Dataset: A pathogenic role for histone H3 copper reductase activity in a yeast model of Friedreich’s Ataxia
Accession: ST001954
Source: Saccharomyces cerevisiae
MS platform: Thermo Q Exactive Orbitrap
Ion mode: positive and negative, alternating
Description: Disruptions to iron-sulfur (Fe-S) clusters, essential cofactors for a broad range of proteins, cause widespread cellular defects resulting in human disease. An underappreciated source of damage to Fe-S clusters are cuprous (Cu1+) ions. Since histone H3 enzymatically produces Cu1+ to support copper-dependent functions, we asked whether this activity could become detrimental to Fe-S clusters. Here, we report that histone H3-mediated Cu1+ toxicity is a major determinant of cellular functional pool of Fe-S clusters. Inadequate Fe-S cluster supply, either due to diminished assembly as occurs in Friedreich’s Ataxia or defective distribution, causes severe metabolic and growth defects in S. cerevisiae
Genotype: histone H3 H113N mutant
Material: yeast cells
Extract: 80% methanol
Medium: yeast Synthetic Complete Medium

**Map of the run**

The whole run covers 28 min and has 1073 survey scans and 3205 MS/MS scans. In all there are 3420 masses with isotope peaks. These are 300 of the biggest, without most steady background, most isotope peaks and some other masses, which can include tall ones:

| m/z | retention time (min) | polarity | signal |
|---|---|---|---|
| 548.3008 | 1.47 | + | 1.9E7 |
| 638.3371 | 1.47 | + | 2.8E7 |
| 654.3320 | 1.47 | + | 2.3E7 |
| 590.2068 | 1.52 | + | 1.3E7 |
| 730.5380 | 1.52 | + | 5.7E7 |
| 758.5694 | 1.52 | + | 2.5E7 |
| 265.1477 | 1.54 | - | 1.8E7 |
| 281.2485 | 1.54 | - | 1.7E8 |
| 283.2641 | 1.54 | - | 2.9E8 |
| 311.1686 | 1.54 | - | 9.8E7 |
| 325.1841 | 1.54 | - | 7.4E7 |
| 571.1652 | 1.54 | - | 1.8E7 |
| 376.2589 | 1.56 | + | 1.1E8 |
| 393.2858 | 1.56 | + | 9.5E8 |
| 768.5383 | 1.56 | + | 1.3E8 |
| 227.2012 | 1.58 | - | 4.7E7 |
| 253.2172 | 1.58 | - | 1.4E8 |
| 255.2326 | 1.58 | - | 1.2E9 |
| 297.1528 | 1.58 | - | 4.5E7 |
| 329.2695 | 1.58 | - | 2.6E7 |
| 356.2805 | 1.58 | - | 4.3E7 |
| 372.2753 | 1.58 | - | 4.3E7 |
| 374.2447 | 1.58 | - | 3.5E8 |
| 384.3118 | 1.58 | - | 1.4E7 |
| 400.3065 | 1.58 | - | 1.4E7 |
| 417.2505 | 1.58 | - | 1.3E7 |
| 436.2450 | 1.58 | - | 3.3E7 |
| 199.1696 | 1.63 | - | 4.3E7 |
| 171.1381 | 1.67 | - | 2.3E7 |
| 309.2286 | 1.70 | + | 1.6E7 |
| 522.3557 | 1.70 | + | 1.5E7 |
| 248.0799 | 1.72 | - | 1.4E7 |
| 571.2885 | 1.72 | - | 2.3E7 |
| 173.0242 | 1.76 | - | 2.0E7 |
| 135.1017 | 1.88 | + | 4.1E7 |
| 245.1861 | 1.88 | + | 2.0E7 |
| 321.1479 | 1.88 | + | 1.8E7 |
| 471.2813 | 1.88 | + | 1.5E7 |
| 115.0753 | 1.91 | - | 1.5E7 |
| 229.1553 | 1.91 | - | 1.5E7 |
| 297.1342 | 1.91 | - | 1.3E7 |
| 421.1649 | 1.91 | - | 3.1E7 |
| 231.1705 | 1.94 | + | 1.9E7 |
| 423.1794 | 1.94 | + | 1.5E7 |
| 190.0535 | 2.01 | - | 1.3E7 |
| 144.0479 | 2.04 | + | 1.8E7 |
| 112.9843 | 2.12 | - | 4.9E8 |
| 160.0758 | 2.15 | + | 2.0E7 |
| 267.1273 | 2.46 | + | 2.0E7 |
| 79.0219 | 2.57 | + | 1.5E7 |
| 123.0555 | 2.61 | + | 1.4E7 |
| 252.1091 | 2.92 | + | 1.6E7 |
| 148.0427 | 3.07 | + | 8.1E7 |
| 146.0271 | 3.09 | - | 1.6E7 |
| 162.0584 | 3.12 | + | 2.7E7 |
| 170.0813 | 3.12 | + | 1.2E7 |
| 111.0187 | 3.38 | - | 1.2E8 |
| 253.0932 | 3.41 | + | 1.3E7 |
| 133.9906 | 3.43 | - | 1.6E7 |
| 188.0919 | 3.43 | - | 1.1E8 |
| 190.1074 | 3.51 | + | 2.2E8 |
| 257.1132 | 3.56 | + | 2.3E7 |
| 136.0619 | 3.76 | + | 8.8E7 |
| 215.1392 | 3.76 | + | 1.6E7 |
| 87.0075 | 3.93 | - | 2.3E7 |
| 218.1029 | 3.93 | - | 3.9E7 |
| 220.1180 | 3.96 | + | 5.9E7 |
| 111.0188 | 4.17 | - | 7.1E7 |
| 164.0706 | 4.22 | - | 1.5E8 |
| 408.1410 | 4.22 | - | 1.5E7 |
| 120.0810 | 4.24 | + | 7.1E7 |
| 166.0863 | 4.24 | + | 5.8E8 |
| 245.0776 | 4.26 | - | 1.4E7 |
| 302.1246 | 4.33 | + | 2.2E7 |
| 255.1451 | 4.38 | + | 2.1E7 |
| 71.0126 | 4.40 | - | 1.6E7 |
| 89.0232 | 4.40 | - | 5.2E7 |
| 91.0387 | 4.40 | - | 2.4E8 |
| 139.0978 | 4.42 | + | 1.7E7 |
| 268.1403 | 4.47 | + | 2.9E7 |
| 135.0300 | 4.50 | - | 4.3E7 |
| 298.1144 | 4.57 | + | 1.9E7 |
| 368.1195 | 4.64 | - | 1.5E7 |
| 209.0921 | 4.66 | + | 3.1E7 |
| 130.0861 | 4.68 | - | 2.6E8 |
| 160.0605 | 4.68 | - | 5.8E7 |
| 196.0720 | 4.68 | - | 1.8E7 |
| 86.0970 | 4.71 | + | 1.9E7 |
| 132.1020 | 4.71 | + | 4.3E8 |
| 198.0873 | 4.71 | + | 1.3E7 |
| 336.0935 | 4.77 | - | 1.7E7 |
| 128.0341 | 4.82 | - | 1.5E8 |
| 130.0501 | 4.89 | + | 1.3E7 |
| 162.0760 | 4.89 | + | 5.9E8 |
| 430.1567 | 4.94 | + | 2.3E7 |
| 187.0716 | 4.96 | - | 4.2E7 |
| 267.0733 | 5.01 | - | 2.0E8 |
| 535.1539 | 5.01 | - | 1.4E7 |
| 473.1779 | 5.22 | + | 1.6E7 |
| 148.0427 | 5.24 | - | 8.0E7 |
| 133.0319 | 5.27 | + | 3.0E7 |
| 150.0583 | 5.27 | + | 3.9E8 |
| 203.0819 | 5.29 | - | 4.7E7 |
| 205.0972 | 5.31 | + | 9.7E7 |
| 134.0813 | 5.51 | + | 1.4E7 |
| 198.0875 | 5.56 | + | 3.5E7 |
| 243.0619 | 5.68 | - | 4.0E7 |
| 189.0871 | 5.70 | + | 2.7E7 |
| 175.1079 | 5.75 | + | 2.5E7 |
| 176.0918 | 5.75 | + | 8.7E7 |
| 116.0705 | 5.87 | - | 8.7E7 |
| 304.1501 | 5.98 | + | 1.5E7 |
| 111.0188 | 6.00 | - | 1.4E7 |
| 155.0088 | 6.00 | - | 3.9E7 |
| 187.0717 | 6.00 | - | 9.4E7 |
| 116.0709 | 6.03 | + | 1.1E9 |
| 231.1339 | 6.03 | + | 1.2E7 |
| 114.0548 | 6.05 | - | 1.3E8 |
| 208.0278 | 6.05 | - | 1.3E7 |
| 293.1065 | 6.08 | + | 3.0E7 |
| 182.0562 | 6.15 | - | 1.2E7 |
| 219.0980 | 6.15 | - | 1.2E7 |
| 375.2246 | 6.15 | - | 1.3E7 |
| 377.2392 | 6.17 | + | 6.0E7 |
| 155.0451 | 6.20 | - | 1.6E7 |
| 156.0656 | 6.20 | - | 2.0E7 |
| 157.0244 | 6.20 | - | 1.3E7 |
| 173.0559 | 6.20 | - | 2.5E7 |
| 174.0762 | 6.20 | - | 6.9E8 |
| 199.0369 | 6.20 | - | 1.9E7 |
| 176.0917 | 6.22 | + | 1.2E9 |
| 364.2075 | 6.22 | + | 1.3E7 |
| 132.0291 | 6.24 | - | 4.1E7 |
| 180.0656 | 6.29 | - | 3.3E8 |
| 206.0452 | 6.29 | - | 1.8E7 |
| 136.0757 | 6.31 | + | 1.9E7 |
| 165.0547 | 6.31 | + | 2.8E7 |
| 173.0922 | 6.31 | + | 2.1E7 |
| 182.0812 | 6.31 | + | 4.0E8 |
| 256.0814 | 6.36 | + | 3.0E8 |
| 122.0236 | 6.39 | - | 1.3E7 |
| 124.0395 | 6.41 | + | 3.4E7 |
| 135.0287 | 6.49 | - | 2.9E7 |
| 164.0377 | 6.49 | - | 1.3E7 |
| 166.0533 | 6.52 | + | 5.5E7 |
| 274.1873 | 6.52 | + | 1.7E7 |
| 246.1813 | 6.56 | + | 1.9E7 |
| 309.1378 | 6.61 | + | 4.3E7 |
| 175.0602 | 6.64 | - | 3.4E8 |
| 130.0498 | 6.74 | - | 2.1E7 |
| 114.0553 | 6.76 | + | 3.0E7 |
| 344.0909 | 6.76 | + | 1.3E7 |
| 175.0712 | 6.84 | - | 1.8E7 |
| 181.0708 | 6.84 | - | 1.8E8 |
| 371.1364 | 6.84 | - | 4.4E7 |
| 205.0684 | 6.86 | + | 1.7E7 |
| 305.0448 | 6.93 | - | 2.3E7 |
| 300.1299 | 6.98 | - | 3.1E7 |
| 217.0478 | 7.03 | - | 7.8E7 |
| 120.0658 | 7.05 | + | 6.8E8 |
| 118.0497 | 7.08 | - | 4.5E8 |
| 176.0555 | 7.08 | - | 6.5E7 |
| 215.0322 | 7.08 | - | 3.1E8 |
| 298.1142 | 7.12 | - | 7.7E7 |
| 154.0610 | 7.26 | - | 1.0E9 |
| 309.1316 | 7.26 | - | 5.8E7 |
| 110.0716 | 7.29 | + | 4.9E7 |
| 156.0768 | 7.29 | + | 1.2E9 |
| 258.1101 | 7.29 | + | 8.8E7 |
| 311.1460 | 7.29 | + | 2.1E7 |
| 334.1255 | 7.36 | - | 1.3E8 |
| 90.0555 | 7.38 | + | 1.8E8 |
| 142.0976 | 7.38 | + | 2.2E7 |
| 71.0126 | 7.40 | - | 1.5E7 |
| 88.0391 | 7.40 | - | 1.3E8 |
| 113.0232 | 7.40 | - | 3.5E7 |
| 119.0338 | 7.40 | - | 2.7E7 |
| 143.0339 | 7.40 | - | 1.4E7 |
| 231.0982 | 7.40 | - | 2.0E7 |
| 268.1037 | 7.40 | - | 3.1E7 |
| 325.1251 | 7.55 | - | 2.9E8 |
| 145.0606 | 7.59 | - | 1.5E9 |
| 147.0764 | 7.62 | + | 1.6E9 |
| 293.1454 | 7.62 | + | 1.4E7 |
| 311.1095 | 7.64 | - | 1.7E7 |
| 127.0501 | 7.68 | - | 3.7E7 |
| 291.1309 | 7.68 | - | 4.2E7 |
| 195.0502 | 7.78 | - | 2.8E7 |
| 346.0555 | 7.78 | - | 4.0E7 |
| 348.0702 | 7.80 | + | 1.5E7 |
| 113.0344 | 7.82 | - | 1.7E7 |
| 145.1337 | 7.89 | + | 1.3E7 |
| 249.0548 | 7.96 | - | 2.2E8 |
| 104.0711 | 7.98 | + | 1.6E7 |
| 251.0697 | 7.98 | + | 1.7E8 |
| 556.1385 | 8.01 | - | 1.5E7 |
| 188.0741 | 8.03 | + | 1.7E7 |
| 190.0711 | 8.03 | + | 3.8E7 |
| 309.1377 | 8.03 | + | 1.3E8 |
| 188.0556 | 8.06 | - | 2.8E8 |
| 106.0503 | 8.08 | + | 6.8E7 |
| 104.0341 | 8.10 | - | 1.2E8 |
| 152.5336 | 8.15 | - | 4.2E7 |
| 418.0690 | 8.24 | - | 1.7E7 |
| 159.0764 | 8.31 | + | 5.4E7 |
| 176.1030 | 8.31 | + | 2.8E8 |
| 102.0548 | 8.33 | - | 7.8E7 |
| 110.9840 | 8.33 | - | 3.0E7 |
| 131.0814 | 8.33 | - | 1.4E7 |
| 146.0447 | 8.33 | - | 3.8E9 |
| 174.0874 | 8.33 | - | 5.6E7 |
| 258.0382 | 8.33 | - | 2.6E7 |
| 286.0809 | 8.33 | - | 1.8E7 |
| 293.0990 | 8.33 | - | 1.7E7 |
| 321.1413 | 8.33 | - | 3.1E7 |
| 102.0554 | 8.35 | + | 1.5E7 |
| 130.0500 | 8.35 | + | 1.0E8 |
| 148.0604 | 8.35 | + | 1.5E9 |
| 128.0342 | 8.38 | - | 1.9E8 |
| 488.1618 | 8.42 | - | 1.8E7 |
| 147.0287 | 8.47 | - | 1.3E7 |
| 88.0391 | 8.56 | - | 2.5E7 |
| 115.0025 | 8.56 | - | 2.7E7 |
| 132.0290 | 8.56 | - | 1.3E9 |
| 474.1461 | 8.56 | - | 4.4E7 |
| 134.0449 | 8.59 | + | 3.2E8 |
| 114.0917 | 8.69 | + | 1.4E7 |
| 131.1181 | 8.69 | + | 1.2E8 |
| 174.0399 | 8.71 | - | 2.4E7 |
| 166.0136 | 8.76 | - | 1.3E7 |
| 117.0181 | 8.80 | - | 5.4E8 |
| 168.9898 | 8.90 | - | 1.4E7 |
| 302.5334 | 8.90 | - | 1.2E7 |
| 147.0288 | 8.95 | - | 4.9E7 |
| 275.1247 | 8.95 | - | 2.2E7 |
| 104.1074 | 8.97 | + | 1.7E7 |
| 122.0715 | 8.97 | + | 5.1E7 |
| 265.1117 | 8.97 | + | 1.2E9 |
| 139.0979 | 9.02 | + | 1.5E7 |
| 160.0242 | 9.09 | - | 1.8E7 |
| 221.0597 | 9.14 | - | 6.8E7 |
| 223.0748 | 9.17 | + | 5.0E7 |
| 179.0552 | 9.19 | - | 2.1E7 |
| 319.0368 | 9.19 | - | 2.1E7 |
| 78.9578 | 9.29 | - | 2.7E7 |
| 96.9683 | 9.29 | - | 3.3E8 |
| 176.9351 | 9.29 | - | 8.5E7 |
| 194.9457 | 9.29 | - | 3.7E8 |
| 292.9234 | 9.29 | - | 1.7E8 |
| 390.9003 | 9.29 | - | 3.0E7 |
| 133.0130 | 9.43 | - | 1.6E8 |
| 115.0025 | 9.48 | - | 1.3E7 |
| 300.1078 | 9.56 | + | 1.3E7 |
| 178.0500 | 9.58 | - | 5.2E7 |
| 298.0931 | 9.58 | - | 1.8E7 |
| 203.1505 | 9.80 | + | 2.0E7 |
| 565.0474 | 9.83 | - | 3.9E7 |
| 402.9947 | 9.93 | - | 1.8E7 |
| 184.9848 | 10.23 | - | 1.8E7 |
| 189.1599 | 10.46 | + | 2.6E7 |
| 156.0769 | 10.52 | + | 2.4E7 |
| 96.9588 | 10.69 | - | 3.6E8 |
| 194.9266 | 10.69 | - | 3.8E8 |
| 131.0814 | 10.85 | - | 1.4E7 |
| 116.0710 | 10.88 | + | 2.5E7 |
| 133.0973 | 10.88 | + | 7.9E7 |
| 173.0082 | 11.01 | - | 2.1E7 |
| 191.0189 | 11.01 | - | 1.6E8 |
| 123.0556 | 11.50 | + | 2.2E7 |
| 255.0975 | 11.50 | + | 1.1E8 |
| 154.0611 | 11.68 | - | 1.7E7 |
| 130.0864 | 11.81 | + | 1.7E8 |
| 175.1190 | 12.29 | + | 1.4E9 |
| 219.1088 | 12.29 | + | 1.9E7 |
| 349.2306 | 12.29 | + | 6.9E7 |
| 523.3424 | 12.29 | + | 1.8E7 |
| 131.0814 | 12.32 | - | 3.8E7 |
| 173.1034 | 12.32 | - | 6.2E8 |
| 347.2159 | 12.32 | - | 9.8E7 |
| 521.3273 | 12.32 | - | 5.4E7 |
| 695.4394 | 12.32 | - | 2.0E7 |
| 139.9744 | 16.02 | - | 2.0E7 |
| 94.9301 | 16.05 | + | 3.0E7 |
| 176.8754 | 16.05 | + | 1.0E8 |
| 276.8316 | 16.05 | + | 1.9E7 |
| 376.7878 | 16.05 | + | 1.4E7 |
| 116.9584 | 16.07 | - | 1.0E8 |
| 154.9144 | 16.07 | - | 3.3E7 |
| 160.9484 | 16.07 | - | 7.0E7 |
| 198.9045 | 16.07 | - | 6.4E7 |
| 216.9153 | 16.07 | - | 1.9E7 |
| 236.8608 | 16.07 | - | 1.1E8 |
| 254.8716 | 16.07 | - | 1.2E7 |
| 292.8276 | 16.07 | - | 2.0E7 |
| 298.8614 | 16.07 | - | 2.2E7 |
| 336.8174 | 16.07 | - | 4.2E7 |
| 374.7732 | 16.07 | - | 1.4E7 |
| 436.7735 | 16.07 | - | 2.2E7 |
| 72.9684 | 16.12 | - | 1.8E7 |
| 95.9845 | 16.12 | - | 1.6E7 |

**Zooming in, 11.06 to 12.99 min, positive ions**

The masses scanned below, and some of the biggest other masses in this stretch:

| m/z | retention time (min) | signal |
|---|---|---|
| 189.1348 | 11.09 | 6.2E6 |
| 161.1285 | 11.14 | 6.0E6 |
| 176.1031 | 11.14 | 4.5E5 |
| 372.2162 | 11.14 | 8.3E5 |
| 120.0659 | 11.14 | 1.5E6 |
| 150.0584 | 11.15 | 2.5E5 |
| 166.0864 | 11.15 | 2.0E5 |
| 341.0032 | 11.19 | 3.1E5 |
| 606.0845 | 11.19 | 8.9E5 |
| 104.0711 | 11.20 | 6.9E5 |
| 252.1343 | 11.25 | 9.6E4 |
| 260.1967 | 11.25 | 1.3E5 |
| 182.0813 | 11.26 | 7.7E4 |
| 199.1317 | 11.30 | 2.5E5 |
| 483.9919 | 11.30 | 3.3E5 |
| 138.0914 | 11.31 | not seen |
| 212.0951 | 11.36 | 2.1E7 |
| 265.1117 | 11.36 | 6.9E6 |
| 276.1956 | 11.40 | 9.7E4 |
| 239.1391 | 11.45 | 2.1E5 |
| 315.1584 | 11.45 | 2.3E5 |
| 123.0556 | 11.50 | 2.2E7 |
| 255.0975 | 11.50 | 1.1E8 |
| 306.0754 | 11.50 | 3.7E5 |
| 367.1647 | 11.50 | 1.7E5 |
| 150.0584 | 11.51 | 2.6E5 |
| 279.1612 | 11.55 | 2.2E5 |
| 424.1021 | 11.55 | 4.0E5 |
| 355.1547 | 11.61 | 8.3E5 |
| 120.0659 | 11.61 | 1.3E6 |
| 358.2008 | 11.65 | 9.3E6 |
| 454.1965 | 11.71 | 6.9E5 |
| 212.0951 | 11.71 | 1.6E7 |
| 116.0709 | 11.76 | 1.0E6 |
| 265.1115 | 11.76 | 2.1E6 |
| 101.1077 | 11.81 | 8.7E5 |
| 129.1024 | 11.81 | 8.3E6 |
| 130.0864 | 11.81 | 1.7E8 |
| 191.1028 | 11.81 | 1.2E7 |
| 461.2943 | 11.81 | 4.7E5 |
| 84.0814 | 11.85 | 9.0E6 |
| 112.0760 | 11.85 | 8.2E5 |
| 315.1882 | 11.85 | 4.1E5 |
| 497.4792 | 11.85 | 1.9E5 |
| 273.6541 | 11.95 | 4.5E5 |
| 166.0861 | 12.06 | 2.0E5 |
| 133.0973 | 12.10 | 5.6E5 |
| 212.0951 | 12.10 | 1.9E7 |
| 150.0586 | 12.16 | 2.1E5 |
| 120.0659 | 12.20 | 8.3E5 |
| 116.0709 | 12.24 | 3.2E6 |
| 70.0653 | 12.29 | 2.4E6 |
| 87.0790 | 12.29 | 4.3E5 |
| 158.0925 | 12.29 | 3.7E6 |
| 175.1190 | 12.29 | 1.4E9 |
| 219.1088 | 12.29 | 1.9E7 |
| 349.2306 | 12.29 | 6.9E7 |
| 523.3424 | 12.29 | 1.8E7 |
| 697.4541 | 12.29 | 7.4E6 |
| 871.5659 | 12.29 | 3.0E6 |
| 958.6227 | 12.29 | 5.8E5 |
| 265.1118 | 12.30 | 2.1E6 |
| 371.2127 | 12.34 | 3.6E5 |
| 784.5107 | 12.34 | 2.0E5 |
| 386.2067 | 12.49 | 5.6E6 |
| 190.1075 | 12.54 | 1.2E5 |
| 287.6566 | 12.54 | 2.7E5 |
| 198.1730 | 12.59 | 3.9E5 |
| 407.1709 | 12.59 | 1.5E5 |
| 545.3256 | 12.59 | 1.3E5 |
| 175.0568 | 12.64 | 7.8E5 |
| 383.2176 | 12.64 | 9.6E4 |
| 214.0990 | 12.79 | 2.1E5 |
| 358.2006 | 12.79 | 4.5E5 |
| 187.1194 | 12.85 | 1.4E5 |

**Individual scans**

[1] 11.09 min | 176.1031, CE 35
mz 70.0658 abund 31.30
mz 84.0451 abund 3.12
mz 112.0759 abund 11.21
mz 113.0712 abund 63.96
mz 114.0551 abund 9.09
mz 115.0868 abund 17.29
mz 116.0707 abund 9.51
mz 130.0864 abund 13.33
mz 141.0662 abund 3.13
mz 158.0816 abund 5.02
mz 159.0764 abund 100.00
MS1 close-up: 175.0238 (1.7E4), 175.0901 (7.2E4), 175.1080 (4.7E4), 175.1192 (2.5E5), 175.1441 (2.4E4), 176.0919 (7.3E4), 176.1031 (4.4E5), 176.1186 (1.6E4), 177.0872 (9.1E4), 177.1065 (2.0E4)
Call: Fragments: 159.0764 C6H11N2O3+, 115.0868 C5H11N2O+, 113.0712 C5H9N2O+, 70.0658 C4H8N+. Citrulline, C6H13N3O3, [M+H]+, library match (level 2). SMILES N=C(O)NCCCC(N)C(=O)O. Compound class: Carboxylic acids and derivatives.

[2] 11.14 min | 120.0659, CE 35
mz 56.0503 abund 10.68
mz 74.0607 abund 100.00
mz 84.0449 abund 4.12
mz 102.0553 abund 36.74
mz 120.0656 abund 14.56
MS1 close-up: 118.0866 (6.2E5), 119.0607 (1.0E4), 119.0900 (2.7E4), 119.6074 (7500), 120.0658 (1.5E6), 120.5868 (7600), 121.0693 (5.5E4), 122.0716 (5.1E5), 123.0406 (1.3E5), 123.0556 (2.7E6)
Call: Fragments: 102.0553 C4H8NO2+, 84.0449 C4H6NO+, 74.0607 C3H8NO+, 56.0503 C3H6N+. C4H10NO3+; most likely C4H9NO3 as [M+H]+. No structure assigned. (p = 1.00) Likely class: Carboxylic acids and derivatives.

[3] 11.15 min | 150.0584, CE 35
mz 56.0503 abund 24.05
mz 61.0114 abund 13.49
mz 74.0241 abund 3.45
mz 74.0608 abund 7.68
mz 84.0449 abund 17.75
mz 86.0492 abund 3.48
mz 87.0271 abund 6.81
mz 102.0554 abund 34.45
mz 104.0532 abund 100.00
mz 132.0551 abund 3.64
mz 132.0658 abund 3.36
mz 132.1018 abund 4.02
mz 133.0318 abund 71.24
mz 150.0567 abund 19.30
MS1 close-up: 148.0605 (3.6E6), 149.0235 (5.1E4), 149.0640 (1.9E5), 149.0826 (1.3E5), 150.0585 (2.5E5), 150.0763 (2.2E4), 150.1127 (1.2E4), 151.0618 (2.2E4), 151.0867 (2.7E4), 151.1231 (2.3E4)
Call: Losses: H3N (ammonia) to 133.0318, CH2O2 (formic acid (or H2O + CO)) to 104.0532, CH4S (methanethiol) to 102.0554. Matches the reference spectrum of Methionine. Formula C5H11NO2S, ion [M+H]+, structure CSCCC(N)C(=O)O. (Carboxylic acids and derivatives)

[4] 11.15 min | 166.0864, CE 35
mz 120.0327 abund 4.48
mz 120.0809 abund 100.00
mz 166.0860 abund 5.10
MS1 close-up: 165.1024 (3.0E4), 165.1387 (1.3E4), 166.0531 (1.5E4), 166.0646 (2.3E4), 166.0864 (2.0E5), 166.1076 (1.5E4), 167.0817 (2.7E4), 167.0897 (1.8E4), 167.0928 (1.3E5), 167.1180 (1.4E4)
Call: [M+H]+, C9H11NO2, NC(Cc1ccccc1)C(=O)O, Phenylalanine [level 2]

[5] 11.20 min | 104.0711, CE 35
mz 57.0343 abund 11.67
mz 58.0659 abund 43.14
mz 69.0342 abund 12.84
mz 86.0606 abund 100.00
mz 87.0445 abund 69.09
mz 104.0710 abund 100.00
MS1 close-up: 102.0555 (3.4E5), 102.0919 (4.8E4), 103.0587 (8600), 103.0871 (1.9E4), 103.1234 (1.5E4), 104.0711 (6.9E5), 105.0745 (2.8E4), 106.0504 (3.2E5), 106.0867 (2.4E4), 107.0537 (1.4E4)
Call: Fragments: 87.0445 C4H7O2+, 86.0606 C4H8NO+, 58.0659 C3H8N+. C4H10NO2+; most likely C4H9NO2 as [M+H]+. No structure assigned. (p = 0.92).
Ranked candidates for C4H9NO2 [M+H]+:
  gamma-Aminobutyric acid, NCCCC(=O)O, p=36%
  other, p=64%

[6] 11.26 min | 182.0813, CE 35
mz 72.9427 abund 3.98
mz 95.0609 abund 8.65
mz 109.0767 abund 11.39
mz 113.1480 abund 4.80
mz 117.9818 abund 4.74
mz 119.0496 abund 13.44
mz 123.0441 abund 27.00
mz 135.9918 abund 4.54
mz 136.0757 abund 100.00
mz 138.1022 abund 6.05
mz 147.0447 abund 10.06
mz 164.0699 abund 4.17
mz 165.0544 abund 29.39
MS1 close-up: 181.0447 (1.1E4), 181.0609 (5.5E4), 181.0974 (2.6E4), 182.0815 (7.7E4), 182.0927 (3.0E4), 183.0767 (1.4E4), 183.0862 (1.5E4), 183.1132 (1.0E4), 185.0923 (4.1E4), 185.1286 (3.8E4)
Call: Losses: H3N (ammonia) to 165.0544, CH2O2 (formic acid (or H2O + CO)) to 136.0757. Marker ions: 136.0757 tyrosine immonium. Putatively Tyrosine (C9H11NO3, [M+H]+): c1cc(O)ccc1CC(N)C(=O)O

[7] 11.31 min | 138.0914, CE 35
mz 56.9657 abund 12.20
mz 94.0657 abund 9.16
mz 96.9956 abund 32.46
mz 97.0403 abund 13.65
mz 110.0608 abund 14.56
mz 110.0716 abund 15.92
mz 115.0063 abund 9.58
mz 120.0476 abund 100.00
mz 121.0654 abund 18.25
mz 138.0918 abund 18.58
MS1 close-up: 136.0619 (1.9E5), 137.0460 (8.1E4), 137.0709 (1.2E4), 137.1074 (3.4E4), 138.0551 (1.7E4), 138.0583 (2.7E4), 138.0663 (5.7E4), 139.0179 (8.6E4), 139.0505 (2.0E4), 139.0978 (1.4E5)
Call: Mass differences fit NH3 to 121.0654, C2H4 to 110.0608. C8H12NO+; most likely C8H11NO as [M+H]+. No structure assigned.

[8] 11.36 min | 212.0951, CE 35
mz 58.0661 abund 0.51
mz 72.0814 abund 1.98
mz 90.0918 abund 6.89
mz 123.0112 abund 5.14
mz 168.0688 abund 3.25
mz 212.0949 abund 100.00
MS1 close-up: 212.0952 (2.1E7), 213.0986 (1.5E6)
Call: Fragments: 168.0688 C5H14NO3S+, 123.0112 C3H7O3S+, 90.0918 C4H12NO+, 72.0814 C4H10N+. The ion is C7H18NO4S+. (p = 1.00) Likely class: Organic sulfonic acids and derivatives.

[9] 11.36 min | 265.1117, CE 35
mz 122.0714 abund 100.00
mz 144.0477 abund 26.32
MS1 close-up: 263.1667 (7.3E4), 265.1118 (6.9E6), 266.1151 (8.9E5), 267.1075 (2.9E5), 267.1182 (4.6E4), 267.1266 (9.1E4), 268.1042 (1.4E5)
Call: Fragments: 144.0477 C6H10NOS+, 122.0714 C6H8N3+. The ion is C12H17N4OS+. (p = 1.00) Likely class: Diazines.

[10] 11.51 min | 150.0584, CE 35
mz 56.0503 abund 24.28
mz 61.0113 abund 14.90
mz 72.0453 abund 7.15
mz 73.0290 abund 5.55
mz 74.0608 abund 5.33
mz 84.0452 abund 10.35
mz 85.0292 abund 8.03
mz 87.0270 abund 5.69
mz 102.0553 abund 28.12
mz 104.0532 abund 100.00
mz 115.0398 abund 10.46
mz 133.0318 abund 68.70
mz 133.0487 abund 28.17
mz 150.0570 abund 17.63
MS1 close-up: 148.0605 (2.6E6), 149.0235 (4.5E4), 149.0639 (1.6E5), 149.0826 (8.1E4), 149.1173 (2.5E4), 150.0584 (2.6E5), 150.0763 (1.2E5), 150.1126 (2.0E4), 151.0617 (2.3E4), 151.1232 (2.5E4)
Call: Neutral losses: H3N (ammonia) to 133.0318, CH2O2 (formic acid (or H2O + CO)) to 104.0532, CH4S (methanethiol) to 102.0553. [M+H]+, C5H11NO2S, CSCCC(N)C(=O)O, Methionine [level 2]

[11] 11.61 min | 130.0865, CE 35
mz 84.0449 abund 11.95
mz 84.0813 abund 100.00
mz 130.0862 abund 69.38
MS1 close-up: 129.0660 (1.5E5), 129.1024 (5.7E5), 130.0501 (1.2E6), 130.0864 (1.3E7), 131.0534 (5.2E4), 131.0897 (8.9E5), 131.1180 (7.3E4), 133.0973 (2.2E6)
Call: Assigned ions: 84.0813 C5H10N+, 84.0449 C4H6NO+. C6H12NO2+; most likely C6H11NO2 as [M+H]+. No structure assigned. (p = 0.97) Likely class: Carboxylic acids and derivatives.

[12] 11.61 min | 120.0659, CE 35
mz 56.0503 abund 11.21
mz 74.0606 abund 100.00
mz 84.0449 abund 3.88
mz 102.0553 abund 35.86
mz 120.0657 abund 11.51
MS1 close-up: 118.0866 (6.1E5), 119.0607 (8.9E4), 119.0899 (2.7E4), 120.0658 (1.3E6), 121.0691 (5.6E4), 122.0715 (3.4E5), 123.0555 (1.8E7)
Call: Fragment formulas: 102.0553 C4H8NO2+, 74.0606 C3H8NO+, 56.0503 C3H6N+. C4H10NO3+; most likely C4H9NO3 as [M+H]+. No structure assigned. (p = 1.00) Likely class: Carboxylic acids and derivatives.

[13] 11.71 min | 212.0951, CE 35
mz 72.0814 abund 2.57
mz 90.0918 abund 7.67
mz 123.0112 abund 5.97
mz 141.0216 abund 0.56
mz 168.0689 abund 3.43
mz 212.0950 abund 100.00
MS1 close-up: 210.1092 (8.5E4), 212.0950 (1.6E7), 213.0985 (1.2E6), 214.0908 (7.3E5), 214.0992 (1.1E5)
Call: Fragment formulas: 168.0689 C5H14NO3S+, 123.0112 C3H7O3S+, 90.0918 C4H12NO+. The ion is C7H18NO4S+. (p = 1.00) Likely class: Organic sulfonic acids and derivatives.

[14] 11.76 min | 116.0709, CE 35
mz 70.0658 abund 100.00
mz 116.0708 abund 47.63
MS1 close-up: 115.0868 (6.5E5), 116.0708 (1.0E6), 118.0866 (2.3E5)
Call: Mass differences fit CH2O2 to 70.0658. Tentatively Proline, O=C(O)C1CCCN1 or a related isomer (C5H9NO2, [M+H]+). (p = 0.55). Likely class: Carboxylic acids and derivatives.
Ranked candidates for C5H9NO2 [M+H]+:
  Proline, O=C(O)C1CCCN1, p=46%
  other, p=54%

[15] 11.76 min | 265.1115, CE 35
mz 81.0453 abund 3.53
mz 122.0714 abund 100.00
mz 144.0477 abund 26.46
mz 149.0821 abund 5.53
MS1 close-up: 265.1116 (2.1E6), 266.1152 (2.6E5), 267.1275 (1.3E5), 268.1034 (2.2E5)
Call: Assigned product ions: 144.0477 C6H10NOS+, 122.0714 C6H8N3+. The ion is C12H17N4OS+. (p = 1.00) Likely class: Diazines.

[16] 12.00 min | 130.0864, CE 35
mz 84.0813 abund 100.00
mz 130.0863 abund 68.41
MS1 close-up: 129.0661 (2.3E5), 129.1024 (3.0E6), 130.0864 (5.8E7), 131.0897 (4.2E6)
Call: C6H12NO2+; most likely C6H11NO2 as [M+H]+. No structure assigned. (p = 0.97). Likely class: Carboxylic acids and derivatives.
Ranked candidates for C6H11NO2 [M+H]+:
  Pipecolic acid, O=C(O)C1CCCCN1, p=18%
  other, p=82%

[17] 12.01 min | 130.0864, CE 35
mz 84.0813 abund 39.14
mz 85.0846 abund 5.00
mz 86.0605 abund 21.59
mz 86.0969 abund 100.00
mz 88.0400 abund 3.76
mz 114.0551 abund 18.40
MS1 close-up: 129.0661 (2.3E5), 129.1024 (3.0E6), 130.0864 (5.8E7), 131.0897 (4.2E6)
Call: Peaks explained: 86.0969 C5H12N+, 84.0813 C5H10N+. The ion is C6H12NO2+. (p = 1.00)

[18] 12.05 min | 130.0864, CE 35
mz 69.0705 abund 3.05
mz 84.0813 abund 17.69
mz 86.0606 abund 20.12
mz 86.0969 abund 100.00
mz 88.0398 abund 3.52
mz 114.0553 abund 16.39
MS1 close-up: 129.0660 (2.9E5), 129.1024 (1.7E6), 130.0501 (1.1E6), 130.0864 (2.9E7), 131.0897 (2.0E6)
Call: Assigned product ions: 114.0553 C5H8NO2+, 86.0969 C5H12N+, 86.0606 C4H8NO+, 84.0813 C5H10N+. The ion is C6H12NO2+. (p = 1.00)

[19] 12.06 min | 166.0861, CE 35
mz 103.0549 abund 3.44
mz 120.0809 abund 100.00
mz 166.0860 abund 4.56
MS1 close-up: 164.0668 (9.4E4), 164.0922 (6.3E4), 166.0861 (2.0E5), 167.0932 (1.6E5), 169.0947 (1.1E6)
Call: Fragment formulas: 120.0809 C8H10N+, 103.0549 C8H7+. Neutral formula C9H11NO2 ([M+H]+); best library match Phenylalanine, SMILES NC(Cc1ccccc1)C(=O)O. Class: Carboxylic acids and derivatives.

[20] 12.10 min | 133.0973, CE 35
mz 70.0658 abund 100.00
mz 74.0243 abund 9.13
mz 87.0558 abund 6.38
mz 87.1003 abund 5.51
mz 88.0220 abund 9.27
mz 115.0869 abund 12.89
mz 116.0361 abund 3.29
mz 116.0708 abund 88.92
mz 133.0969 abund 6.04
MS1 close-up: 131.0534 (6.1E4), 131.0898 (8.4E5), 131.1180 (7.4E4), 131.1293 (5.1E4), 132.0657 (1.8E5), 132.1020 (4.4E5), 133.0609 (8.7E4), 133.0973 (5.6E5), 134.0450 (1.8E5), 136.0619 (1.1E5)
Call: C5H13N2O2+; most likely C5H12N2O2 as [M+H]+. No structure assigned. (p = 0.97). Likely class: Carboxylic acids and derivatives.
Ranked candidates for C5H12N2O2 [M+H]+:
  Ornithine, NCCCC(N)C(=O)O, p=41%
  other, p=59%

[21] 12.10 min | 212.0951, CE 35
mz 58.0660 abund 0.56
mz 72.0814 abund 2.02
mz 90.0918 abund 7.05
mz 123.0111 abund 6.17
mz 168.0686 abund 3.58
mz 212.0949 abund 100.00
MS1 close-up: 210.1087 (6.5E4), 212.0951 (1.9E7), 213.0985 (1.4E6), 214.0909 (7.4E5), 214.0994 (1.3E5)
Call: Assigned product ions: 168.0686 C5H14NO3S+, 123.0111 C3H7O3S+, 90.0918 C4H12NO+, 72.0814 C4H10N+, 58.0660 C3H8N+. The ion is C7H18NO4S+. (p = 1.00)

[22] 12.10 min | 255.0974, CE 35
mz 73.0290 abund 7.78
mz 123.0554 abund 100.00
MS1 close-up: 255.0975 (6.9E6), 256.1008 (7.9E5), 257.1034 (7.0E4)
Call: [M]+, C11H15N2O5, NC(=O)c1ccc[n+](C2OC(CO)C(O)C2O)c1, Nicotinamide riboside [level 2]

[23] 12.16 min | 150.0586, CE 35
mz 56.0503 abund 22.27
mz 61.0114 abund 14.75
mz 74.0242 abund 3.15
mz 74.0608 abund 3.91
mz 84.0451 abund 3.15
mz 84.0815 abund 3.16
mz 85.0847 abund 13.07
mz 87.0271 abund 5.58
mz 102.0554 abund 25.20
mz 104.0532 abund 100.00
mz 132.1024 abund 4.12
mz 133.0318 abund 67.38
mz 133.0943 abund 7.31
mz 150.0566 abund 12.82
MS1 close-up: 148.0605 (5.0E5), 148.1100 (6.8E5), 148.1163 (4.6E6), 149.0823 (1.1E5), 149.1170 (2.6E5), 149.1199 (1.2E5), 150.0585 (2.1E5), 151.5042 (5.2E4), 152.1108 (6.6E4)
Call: Neutral losses: H3N (ammonia) to 133.0318, CH2O2 (formic acid (or H2O + CO)) to 104.0532, CH4S (methanethiol) to 102.0554. C5H11NO2S, seen as [M+H]+. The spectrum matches Methionine, CSCCC(N)C(=O)O (MSI level 2).

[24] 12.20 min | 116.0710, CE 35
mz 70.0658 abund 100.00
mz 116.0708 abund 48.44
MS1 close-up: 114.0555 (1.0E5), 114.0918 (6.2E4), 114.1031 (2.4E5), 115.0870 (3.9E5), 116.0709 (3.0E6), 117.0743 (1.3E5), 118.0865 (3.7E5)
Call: The ion is C5H10NO2+. Possibly formed in the source. (p = 0.98)

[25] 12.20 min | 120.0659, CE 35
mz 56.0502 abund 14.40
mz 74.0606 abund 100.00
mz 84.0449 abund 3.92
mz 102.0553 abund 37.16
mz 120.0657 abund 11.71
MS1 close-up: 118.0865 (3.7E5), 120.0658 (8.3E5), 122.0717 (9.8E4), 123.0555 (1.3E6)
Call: Assigned product ions: 102.0553 C4H8NO2+, 74.0606 C3H8NO+, 56.0502 C3H6N+. C4H10NO3+; most likely C4H9NO3 as [M+H]+. No structure assigned. (p = 1.00)

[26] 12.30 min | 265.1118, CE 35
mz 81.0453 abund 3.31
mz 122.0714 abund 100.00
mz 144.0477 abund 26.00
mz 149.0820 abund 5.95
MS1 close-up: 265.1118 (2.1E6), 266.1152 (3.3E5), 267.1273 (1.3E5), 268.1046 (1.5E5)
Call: Fragments: 149.0820 C7H9N4+, 144.0477 C6H10NOS+, 122.0714 C6H8N3+. The ion is C12H17N4OS+. (p = 1.00) Likely class: Diazines.

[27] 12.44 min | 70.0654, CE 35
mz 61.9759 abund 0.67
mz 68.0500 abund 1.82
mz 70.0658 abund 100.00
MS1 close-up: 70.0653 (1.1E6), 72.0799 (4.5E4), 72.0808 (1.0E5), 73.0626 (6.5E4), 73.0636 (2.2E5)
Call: This mass peaks at the same time as that of scan 24, whose fragments include this mass, so it may be a piece formed before the scan. Going by this scan only: The ion is C4H8N+. Possibly formed in the source.

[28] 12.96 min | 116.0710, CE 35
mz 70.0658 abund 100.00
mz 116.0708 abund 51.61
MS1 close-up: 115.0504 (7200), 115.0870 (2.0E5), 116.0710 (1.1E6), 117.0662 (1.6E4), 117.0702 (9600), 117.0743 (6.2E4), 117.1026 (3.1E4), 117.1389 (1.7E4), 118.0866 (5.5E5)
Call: Mass differences fit CH2O2 to 70.0658. C5H10NO2+; most likely C5H9NO2 as [M+H]+. No structure assigned. (p = 0.72). Likely class: Carboxylic acids and derivatives. This scan alone may not settle the call.
Ranked candidates for C5H9NO2 [M+H]+:
  Proline, O=C(O)C1CCCN1, p=29%
  Allylglycine, C=CCC(N)C(=O)O, p=4%
  other, p=67%

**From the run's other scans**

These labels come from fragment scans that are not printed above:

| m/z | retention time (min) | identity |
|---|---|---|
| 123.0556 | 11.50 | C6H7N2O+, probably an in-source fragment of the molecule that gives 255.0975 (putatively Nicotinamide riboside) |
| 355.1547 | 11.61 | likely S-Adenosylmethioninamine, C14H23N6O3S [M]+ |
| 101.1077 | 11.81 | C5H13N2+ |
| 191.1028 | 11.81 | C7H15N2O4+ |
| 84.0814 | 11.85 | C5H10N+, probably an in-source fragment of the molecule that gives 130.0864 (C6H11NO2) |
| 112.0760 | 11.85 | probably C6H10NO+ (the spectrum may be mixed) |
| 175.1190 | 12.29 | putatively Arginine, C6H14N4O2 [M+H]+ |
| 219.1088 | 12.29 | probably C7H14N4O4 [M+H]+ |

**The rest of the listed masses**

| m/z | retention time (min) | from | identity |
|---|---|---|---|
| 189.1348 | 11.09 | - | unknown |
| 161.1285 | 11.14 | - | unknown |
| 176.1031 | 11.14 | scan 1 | putatively Citrulline, C6H13N3O3 [M+H]+ |
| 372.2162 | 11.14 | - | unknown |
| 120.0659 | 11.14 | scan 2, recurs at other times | probably C4H9NO3 [M+H]+ (perhaps background, or a peak's tail) |
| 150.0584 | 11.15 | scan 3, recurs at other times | putatively Methionine, C5H11NO2S [M+H]+ (perhaps background, or a peak's tail) |
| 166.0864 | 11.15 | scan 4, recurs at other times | putatively Phenylalanine, C9H11NO2 [M+H]+ (perhaps background, or a peak's tail) |
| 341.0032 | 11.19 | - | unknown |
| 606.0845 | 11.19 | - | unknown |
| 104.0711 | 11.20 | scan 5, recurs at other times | probably C4H9NO2 [M+H]+ (perhaps background, or a peak's tail) |
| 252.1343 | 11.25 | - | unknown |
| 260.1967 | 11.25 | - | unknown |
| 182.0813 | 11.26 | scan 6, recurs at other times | putatively Tyrosine, C9H11NO3 [M+H]+ (perhaps background, or a peak's tail) |
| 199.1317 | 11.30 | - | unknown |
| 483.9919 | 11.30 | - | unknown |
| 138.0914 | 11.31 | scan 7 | probably C8H11NO [M+H]+ (not in the survey scan, so doubtful) |
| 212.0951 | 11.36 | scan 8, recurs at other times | C7H18NO4S+ (perhaps background, or a peak's tail) |
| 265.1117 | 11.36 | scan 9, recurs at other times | C12H17N4OS+ (perhaps background, or a peak's tail) |
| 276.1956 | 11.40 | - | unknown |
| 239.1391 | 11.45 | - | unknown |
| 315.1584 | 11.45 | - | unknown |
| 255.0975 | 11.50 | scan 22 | putatively Nicotinamide riboside, C11H15N2O5 [M]+ |
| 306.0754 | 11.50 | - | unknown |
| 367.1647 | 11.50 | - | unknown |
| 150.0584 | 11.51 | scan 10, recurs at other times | putatively Methionine, C5H11NO2S [M+H]+ (perhaps background, or a peak's tail) |
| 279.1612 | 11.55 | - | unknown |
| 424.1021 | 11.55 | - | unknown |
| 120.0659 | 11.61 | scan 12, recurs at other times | probably C4H9NO3 [M+H]+ (perhaps background, or a peak's tail) |
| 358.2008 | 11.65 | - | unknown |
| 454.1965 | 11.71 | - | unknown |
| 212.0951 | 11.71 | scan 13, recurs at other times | C7H18NO4S+ (perhaps background, or a peak's tail) |
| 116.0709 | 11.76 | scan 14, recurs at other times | tentatively Proline or an isomer, C5H9NO2 [M+H]+ (perhaps background, or a peak's tail) |
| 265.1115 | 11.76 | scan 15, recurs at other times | C12H17N4OS+ (perhaps background, or a peak's tail) |
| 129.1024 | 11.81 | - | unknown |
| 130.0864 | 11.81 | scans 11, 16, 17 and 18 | probably C6H11NO2 [M+H]+ |
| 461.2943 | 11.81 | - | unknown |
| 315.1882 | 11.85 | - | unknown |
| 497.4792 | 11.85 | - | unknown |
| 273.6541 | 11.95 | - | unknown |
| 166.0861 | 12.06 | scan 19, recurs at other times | putatively Phenylalanine, C9H11NO2 [M+H]+ (perhaps background, or a peak's tail) |
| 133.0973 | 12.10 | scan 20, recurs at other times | probably C5H12N2O2 [M+H]+ (perhaps background, or a peak's tail) |
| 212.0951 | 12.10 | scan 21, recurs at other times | C7H18NO4S+ (perhaps background, or a peak's tail) |
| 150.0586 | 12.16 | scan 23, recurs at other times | putatively Methionine, C5H11NO2S [M+H]+ (perhaps background, or a peak's tail) |
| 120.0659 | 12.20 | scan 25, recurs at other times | probably C4H9NO3 [M+H]+ (perhaps background, or a peak's tail) |
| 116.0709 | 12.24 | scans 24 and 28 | probably C5H9NO2 [M+H]+ |
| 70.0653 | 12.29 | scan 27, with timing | C4H8N+, probably an in-source fragment of the molecule that gives 116.0709 (C5H9NO2) |
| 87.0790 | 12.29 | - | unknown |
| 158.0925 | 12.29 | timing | probably [M+H-NH3]+ of the molecule that gives 175.1190 (putatively Arginine) |
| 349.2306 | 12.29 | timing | probably [2M+H]+ of the molecule that gives 175.1190 (putatively Arginine) |
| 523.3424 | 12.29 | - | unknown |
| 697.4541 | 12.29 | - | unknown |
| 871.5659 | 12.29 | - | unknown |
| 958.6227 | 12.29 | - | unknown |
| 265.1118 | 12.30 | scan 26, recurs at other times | C12H17N4OS+ (perhaps background, or a peak's tail) |
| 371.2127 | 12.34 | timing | probably [2M+Na]+ of the molecule that gives 175.1190 (putatively Arginine) |
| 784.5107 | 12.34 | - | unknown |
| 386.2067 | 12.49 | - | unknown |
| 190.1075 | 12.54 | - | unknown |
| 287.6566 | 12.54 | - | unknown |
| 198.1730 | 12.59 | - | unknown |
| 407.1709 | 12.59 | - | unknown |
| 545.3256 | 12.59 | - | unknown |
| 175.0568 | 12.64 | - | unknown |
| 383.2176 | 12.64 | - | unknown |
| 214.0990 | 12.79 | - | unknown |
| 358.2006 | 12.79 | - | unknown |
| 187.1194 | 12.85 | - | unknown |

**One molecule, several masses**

- At 11.50 min, 2 masses probably come from one molecule, putatively Nicotinamide riboside (C11H15N2O5): 255.0975 [M]+ and 123.0556 fragment.
- At 11.81 min, 2 masses probably come from one molecule, C6H11NO2: 130.0864 [M+H]+ and 84.0814 fragment.
- At 12.24 min, 2 masses probably come from one molecule, C5H9NO2: 116.0709 [M+H]+ and 70.0653 fragment.
- At 12.29 min, 4 masses probably come from one molecule, putatively Arginine (C6H14N4O2): 175.1190 [M+H]+, 349.2306 [2M+H]+, 371.2127 [2M+Na]+ and 158.0925 [M+H-NH3]+.